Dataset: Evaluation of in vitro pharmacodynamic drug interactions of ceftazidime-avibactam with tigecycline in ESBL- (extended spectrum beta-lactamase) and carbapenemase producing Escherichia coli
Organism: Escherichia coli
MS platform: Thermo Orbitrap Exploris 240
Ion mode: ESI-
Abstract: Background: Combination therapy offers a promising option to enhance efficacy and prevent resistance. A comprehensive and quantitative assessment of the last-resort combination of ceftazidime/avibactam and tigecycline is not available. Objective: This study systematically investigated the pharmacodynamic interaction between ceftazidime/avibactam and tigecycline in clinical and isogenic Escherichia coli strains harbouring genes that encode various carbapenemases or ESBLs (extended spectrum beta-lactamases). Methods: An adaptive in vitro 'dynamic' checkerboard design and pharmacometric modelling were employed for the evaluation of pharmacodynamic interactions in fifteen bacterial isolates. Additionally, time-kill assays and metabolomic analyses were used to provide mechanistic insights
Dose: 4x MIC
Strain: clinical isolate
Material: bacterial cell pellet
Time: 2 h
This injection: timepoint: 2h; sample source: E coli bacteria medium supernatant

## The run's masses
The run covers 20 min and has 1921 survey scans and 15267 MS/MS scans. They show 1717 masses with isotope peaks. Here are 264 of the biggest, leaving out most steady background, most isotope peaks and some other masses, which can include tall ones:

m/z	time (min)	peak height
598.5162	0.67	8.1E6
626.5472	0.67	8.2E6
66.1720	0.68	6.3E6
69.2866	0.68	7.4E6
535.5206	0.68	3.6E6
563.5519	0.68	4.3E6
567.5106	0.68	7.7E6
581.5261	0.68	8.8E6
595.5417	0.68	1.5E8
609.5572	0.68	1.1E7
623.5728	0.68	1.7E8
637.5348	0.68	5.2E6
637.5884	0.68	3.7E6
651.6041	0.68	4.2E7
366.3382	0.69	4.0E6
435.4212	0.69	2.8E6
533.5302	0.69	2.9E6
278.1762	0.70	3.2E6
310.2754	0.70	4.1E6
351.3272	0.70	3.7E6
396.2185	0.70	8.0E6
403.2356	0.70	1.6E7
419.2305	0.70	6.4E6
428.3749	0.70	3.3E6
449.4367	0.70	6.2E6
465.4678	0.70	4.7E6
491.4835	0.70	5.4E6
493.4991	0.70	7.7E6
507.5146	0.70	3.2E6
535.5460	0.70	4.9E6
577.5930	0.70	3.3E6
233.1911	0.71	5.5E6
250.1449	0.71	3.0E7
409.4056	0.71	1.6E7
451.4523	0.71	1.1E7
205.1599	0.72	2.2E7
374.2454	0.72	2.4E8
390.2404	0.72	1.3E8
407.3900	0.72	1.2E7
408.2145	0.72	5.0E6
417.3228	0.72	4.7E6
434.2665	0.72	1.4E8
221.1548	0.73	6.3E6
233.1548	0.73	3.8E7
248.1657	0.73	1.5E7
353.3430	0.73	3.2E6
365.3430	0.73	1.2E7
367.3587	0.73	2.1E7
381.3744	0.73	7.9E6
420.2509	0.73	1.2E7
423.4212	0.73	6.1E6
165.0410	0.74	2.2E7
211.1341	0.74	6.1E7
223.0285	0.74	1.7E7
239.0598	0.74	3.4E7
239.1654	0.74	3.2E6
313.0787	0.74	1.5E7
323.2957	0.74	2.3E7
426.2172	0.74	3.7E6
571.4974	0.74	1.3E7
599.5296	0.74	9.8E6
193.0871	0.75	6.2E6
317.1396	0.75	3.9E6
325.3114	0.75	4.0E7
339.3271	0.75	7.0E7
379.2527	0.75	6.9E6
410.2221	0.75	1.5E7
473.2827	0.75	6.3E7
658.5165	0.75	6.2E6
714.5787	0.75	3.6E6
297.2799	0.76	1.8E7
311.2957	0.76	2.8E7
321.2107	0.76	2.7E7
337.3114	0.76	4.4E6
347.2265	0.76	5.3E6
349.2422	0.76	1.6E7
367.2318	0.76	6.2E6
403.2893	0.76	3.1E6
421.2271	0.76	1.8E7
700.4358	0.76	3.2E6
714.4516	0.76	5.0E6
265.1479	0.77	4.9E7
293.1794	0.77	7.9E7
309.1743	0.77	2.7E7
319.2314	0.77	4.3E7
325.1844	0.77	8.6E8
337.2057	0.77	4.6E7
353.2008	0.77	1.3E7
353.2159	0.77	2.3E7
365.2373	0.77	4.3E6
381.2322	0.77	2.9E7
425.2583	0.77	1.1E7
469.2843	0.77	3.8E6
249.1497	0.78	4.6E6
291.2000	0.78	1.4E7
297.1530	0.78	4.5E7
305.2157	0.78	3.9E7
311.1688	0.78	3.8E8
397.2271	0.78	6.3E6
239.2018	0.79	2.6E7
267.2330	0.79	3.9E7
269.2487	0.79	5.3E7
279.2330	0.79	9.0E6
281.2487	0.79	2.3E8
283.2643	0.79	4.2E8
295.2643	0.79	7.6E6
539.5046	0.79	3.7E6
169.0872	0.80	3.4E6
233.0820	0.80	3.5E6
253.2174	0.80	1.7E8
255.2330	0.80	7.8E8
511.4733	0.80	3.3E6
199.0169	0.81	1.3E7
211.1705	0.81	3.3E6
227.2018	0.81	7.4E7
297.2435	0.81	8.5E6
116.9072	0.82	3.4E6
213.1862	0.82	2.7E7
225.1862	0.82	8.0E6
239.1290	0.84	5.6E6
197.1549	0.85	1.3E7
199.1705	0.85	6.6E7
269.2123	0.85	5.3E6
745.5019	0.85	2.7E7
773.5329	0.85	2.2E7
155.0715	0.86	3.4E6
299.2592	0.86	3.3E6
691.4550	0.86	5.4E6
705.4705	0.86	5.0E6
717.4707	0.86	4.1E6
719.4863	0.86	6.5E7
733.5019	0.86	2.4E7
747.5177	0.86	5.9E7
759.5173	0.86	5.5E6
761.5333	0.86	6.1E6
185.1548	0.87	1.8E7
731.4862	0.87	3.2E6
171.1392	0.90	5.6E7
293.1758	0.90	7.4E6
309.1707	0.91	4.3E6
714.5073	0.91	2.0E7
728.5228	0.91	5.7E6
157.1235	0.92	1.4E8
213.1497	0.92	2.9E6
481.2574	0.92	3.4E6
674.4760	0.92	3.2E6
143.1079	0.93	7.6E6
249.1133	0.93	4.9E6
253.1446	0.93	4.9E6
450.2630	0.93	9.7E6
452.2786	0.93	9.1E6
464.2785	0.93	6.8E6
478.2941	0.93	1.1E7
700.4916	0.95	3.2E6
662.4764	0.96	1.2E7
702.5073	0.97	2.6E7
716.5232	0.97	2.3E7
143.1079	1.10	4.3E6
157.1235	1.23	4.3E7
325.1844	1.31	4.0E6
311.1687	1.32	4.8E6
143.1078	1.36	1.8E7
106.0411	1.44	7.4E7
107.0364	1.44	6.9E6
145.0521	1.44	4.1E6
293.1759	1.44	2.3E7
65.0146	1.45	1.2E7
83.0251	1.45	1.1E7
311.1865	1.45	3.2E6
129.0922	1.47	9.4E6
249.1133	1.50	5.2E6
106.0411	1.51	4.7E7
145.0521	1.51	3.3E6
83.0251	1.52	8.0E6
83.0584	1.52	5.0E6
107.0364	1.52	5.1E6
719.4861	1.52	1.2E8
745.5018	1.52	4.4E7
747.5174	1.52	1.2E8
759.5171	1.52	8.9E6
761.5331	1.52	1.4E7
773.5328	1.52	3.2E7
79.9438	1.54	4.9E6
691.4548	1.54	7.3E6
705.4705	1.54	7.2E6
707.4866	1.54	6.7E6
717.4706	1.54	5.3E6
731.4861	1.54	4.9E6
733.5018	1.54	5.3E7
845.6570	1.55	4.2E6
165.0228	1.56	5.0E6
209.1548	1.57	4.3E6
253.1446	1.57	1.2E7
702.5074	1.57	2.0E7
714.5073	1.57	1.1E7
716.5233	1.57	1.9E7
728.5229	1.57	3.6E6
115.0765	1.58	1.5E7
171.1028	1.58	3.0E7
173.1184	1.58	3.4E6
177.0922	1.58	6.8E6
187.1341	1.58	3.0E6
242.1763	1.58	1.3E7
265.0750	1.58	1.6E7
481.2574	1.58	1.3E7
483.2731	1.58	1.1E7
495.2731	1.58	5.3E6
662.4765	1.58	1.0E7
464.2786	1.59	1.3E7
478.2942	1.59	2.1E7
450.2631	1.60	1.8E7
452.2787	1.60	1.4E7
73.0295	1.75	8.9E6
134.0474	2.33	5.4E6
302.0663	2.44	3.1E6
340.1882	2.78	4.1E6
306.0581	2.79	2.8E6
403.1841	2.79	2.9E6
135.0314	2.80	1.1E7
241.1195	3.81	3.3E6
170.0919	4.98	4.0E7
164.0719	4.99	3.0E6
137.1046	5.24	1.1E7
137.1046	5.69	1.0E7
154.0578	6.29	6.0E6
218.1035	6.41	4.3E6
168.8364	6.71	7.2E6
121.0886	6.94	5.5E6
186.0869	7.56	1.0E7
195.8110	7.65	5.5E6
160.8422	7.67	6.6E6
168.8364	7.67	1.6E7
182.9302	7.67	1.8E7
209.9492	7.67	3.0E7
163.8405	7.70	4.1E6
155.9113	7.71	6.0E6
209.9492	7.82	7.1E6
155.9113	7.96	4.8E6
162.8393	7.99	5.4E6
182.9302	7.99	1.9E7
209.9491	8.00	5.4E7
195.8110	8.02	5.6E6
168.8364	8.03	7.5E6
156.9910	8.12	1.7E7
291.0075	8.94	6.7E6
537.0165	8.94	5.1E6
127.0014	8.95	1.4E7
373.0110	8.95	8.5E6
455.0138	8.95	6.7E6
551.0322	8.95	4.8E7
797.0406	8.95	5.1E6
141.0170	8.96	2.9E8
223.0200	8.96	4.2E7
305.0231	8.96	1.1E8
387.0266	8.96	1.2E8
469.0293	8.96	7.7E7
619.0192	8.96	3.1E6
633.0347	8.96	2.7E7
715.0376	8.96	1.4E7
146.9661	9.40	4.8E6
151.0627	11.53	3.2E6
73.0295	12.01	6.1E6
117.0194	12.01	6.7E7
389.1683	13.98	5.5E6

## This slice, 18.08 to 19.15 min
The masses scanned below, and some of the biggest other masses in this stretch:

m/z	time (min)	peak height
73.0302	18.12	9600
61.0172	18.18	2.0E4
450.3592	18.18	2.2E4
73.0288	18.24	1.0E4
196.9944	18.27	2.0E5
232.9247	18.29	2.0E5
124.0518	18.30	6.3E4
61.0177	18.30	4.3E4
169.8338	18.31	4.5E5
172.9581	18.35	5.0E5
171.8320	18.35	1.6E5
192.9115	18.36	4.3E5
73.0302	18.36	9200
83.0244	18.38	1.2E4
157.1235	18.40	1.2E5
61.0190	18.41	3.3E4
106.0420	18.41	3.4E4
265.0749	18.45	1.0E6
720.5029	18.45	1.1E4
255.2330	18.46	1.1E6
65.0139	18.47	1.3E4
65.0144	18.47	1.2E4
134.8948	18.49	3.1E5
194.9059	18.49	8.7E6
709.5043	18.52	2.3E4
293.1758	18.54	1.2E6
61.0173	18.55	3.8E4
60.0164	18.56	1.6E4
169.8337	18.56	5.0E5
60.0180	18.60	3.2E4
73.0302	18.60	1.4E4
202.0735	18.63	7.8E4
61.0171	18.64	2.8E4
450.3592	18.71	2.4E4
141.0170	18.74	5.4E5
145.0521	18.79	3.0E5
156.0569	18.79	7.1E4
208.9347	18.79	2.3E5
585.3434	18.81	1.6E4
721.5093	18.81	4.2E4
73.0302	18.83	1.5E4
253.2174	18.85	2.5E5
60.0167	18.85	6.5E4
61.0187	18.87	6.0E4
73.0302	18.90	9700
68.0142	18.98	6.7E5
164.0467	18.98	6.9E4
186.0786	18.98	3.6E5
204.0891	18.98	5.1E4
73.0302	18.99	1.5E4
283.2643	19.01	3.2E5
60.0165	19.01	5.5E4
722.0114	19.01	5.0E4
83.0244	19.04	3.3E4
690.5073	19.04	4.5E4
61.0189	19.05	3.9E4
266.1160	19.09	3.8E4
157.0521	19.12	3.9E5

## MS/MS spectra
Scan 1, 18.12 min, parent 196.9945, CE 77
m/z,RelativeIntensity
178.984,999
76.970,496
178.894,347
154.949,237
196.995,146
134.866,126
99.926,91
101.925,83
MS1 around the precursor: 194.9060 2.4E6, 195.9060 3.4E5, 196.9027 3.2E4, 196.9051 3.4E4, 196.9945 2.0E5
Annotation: Likely inorganic or metal-containing ion.

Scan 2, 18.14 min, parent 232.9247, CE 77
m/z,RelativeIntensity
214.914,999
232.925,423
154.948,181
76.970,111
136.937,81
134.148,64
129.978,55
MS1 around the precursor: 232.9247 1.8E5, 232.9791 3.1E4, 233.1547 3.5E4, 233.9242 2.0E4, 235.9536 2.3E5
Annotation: Likely inorganic or metal-containing ion.

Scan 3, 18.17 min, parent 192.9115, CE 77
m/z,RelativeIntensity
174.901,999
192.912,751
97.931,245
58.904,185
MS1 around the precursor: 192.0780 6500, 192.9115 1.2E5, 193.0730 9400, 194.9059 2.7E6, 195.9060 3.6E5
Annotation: Likely inorganic or metal-containing ion. This scan alone may not settle the call.

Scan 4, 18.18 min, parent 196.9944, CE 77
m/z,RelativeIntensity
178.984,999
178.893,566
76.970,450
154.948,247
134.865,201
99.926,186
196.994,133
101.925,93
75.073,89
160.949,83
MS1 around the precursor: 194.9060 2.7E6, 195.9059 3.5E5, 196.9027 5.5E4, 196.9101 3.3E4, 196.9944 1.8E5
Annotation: Likely inorganic or metal-containing ion.

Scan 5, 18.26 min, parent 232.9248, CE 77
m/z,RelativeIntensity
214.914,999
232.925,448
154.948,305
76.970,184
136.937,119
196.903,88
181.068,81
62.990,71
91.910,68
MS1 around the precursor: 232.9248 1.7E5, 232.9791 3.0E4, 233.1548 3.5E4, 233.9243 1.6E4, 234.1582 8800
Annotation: Likely inorganic or metal-containing ion.

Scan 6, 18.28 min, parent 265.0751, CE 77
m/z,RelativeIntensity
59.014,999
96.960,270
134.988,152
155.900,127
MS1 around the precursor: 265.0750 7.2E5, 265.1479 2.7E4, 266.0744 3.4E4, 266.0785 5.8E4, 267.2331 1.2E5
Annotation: Ion formula probably C10H17O6S-.
Assigned peaks: m/z 59.014 C2H3O2-; m/z 96.960 HO4S- (loss of C10H16O2)

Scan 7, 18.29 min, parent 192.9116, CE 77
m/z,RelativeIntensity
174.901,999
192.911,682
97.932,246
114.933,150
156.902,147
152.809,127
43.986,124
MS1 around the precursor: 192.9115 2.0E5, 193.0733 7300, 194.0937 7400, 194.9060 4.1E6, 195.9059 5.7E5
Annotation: Likely inorganic or metal-containing ion. This scan alone may not settle the call.

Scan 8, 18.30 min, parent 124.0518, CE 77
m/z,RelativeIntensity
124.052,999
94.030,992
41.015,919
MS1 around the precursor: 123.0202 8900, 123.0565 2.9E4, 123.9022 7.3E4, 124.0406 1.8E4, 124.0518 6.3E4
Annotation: C5H6N3O-; most likely C5H7N3O as [M-H]-. No structure assigned. The spectrum may be mixed.

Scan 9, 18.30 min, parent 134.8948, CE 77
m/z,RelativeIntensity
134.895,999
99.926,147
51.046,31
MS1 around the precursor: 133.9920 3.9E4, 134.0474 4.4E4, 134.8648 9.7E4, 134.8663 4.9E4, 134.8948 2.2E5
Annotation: Likely inorganic or metal-containing ion. This scan alone may not settle the call.

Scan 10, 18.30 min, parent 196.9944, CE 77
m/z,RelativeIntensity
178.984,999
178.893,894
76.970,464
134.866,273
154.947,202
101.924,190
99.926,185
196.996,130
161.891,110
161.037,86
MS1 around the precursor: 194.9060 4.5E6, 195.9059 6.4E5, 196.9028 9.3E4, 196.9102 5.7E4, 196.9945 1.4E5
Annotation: Likely inorganic or metal-containing ion. The spectrum may be mixed.

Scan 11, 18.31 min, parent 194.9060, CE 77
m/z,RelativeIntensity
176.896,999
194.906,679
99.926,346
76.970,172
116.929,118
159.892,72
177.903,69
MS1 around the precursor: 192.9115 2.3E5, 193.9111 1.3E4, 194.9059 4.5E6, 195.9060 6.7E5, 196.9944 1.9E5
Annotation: Likely inorganic or metal-containing ion.

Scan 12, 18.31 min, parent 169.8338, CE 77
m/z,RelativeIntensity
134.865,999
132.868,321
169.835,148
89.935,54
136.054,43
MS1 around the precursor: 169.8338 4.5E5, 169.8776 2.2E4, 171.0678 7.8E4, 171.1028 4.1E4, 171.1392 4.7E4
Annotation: Likely inorganic or metal-containing ion.

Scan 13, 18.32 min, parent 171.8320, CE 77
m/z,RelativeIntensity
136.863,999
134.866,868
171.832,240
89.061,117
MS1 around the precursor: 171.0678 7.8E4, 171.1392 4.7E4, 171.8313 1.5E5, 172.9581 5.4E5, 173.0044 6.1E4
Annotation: Likely inorganic or metal-containing ion. This scan alone may not settle the call.

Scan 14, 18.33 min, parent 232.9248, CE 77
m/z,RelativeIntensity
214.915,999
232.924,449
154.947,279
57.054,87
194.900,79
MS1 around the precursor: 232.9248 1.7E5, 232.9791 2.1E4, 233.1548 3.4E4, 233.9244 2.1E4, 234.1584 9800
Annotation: Likely inorganic or metal-containing ion. This scan alone may not settle the call.

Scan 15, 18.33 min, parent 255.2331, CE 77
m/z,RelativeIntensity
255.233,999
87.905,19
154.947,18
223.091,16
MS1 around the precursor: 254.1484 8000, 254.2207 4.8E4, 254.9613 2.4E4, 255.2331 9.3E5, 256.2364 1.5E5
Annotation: Ion formula C16H31O2-; adduct and structure open.

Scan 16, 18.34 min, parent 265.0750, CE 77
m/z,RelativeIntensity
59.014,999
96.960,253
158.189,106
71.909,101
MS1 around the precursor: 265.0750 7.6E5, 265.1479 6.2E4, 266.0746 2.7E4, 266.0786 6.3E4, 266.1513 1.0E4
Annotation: C10H17O6S-; most likely C10H18O6S as [M-H]-. No structure assigned.
Assigned peaks: m/z 59.014 C2H3O2-; m/z 96.960 HO4S- (loss of C10H16O2)

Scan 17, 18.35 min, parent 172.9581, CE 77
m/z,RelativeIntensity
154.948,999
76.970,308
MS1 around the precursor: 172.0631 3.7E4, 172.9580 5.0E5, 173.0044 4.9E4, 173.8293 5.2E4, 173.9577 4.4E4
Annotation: Ion formula probably C2H5O5S2-.
Assigned peaks: m/z 76.970 CHO2S- (loss of CH4O3S); m/z 154.948 C2H3O4S2- (loss of H2O)

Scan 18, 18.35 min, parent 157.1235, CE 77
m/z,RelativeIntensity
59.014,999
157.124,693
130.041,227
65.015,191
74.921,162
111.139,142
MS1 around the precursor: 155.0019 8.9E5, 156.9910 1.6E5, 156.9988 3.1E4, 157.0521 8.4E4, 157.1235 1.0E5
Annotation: C9H17O2-; most likely C9H18O2 as [M-H]-. No structure assigned. The spectrum may be mixed.
Possible structures for C9H18O2 [M-H]- (probability): Heptyl acetate, CCCCCCCOC(C)=O, p=0.32; not listed, p=0.68
Assigned peaks: m/z 59.014 C2H3O2- (loss of C7H14); m/z 157.124 C9H17O2- (precursor)

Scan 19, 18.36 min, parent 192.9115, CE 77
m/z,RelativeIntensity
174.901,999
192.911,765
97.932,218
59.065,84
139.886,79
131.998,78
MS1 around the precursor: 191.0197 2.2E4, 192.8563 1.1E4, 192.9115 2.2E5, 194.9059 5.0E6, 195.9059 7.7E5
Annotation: Likely inorganic or metal-containing ion.

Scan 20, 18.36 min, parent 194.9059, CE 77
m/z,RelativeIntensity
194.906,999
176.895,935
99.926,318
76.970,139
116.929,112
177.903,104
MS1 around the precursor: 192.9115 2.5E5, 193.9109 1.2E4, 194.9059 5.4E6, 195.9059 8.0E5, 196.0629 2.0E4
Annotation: Likely inorganic or metal-containing ion.

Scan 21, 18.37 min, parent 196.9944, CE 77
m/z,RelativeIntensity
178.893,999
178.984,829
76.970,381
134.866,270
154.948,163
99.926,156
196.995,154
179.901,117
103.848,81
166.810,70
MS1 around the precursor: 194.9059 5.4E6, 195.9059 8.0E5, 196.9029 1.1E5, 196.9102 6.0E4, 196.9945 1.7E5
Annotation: Likely inorganic or metal-containing ion. The spectrum may be mixed.

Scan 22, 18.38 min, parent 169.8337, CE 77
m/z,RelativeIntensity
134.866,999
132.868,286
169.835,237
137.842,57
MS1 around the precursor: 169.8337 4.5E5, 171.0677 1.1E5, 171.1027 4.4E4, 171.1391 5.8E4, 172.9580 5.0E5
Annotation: Likely inorganic or metal-containing ion. This scan alone may not settle the call.

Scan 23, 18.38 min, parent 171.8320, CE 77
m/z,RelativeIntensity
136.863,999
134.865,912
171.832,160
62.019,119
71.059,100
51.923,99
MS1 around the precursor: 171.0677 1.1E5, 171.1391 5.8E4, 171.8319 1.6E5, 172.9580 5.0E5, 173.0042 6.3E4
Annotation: Likely inorganic or metal-containing ion.

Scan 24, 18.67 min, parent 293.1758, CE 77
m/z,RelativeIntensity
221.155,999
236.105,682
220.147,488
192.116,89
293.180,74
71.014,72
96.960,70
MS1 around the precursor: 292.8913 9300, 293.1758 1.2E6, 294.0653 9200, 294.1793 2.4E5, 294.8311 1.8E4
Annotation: Likely CC(C)(C)C1=CC(O)(CCC(=O)O)C=C(C(C)(C)C)C1=O or a close isomer (C17H26O4, [M-H]-). Likely class: Prenol lipids.
Possible structures for C17H26O4 [M-H]- (probability): CC(C)(C)C1=CC(O)(CCC(=O)O)C=C(C(C)(C)C)C1=O, p=0.43; not listed, p=0.57
Assigned peaks: m/z 71.014 C3H3O2-; m/z 220.147 C14H20O2-•; m/z 221.155 C14H21O2- (loss of C3H4O2); m/z 236.105 C13H16O4-•

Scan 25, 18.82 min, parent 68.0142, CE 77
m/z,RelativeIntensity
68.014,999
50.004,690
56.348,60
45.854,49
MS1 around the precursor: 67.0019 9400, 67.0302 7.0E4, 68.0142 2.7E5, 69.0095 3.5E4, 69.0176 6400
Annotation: C3H2NO-; most likely C3H3NO as [M-H]-. No structure assigned. This scan alone may not settle the call.
Possible structures for C3H3NO [M-H]- (probability): Propiolamide, C#CC(N)=O, p=0.07; 2-aminocycloprop-2-en-1-one, Nc1cc1=O, p=0.03; not listed, p=0.90
Assigned peaks: m/z 50.004 C3N- (loss of H2O); m/z 68.014 C3H2NO- (precursor)

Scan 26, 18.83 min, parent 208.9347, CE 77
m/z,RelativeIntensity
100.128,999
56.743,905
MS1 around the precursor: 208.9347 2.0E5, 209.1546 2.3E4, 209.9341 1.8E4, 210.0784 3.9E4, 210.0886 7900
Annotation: Ion formula probably C2H6ClO5S2-. Another ion of the same compound would help confirm this. Some main peaks are unassigned, so the spectrum may be mixed.

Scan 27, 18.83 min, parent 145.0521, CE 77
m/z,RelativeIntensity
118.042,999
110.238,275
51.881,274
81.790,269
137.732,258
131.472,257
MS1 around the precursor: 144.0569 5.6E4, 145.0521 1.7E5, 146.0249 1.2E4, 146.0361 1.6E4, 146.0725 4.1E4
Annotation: Ion formula C7H5N4-; adduct and structure open. This scan alone may not settle the call. Some main peaks are unassigned, so the spectrum may be mixed.

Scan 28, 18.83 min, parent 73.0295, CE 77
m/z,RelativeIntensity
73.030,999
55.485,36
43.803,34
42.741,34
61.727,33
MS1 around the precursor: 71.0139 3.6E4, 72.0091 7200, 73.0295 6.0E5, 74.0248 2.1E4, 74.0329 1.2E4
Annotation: Ion formula probably C3H5O2-. This scan alone may not settle the call.

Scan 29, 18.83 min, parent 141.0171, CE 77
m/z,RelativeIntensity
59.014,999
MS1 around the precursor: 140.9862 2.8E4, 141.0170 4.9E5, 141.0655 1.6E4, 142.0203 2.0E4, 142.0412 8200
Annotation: Ion formula probably C4H6NaO4-. Another ion of the same compound would help confirm this.
Assigned peaks: m/z 59.014 C2H3O2- (loss of C2H3NaO2)

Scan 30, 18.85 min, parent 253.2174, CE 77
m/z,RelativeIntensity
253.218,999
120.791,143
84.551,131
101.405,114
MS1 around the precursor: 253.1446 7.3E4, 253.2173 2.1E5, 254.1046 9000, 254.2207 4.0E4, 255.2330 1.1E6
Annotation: Ion formula C16H29O2-; adduct and structure open. This scan alone may not settle the call.

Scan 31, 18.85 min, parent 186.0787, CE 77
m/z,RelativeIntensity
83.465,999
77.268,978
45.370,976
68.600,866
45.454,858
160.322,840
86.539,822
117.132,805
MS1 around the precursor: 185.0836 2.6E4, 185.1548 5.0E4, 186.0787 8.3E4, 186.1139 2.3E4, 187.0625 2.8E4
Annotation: Ion formula C9H8N5-; adduct and structure open. This scan alone may not settle the call. Some main peaks are unassigned, so the spectrum may be mixed.

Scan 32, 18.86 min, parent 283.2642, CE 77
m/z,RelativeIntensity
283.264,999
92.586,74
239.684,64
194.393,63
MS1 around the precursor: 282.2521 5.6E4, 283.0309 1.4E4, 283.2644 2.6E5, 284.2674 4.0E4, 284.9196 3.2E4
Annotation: Ion formula probably C18H35O2-. This scan alone may not settle the call.

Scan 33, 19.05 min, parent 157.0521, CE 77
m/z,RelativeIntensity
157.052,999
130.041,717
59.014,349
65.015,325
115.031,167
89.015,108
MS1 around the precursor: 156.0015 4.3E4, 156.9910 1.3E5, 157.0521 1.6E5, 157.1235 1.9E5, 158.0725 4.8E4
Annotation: C8H5N4-; most likely C8H6N4 as [M-H]-. No structure assigned.
Possible structures for C8H6N4 [M-H]- (probability): [3-(cyanoamino)phenyl]cyanamide, N#CNc1cccc(NC#N)c1, p=0.06; [2-(cyanoamino)phenyl]cyanamide, N#CNc1ccccc1NC#N, p=0.06; quinoxaline-2,3-diimine, N=C1N=c2ccccc2=NC1=N, p=0.05; [4-(cyanoamino)phenyl]cyanamide, N#CNc1ccc(NC#N)cc1, p=0.04; not listed, p=0.79
Assigned peaks: m/z 65.015 C3HN2- (loss of C5H4N2); m/z 130.041 C7H4N3- (loss of HCN); m/z 157.052 C8H5N4- (precursor)

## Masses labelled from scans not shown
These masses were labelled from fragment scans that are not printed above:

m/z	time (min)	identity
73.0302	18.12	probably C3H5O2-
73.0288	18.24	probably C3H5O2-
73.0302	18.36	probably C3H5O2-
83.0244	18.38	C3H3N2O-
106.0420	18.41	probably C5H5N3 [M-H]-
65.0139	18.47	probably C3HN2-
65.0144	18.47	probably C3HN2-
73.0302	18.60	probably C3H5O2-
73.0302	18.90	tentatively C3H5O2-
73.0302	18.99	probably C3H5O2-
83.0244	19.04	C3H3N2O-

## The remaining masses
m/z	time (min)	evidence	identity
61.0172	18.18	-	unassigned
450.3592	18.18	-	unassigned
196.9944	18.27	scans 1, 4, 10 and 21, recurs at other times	probably an inorganic or metal-containing ion (perhaps background, or a peak's tail)
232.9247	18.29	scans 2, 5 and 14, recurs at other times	probably an inorganic or metal-containing ion (perhaps background, or a peak's tail)
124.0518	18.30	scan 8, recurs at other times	probably C5H7N3O [M-H]- (the spectrum may be mixed) (perhaps background, or a peak's tail)
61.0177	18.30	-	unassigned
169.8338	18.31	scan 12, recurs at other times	probably an inorganic or metal-containing ion (perhaps background, or a peak's tail)
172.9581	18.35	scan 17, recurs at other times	tentatively C2H5O5S2- (perhaps background, or a peak's tail)
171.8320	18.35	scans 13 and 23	probably an inorganic or metal-containing ion
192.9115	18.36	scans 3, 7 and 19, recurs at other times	probably an inorganic or metal-containing ion (perhaps background, or a peak's tail)
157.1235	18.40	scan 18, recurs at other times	probably C9H18O2 [M-H]- (the spectrum may be mixed) (perhaps background, or a peak's tail)
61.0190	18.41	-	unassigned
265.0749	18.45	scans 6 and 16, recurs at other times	probably C10H18O6S [M-H]- (perhaps background, or a peak's tail)
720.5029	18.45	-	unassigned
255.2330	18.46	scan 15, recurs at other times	probably C16H31O2- (perhaps background, or a peak's tail)
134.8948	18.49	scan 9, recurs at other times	probably an inorganic or metal-containing ion (perhaps background, or a peak's tail)
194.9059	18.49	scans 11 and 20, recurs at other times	probably an inorganic or metal-containing ion (perhaps background, or a peak's tail)
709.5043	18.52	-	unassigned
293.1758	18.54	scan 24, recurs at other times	likely CC(C)(C)C1=CC(O)(CCC(=O)O)C=C(C(C)(C)C)C1=O or an isomer, C17H26O4 [M-H]-, usually a lab contaminant (perhaps background, or a peak's tail)
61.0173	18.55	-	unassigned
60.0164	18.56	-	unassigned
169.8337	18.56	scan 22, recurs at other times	probably an inorganic or metal-containing ion (perhaps background, or a peak's tail)
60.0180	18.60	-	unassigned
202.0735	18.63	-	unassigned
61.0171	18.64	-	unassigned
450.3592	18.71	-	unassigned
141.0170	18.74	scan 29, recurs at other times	tentatively C4H6NaO4- (perhaps background, or a peak's tail)
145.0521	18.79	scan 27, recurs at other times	probably C7H5N4- (the spectrum may be mixed) (perhaps background, or a peak's tail)
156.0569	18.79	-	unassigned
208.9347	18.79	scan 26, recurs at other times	tentatively C2H6ClO5S2- (the spectrum may be mixed) (perhaps background, or a peak's tail)
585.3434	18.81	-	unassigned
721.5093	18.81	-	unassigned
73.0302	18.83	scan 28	tentatively C3H5O2-
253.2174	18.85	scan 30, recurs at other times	probably C16H29O2- (perhaps background, or a peak's tail)
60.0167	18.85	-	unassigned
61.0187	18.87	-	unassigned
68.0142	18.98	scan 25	probably C3H3NO [M-H]-
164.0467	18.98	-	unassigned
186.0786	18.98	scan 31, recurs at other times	probably C9H8N5- (the spectrum may be mixed) (perhaps background, or a peak's tail)
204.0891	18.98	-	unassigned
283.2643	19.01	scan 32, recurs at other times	tentatively C18H35O2- (perhaps background, or a peak's tail)
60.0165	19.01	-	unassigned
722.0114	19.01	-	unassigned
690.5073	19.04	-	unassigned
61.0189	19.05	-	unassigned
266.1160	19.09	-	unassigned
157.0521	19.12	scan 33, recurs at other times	probably C8H6N4 [M-H]- (perhaps background, or a peak's tail)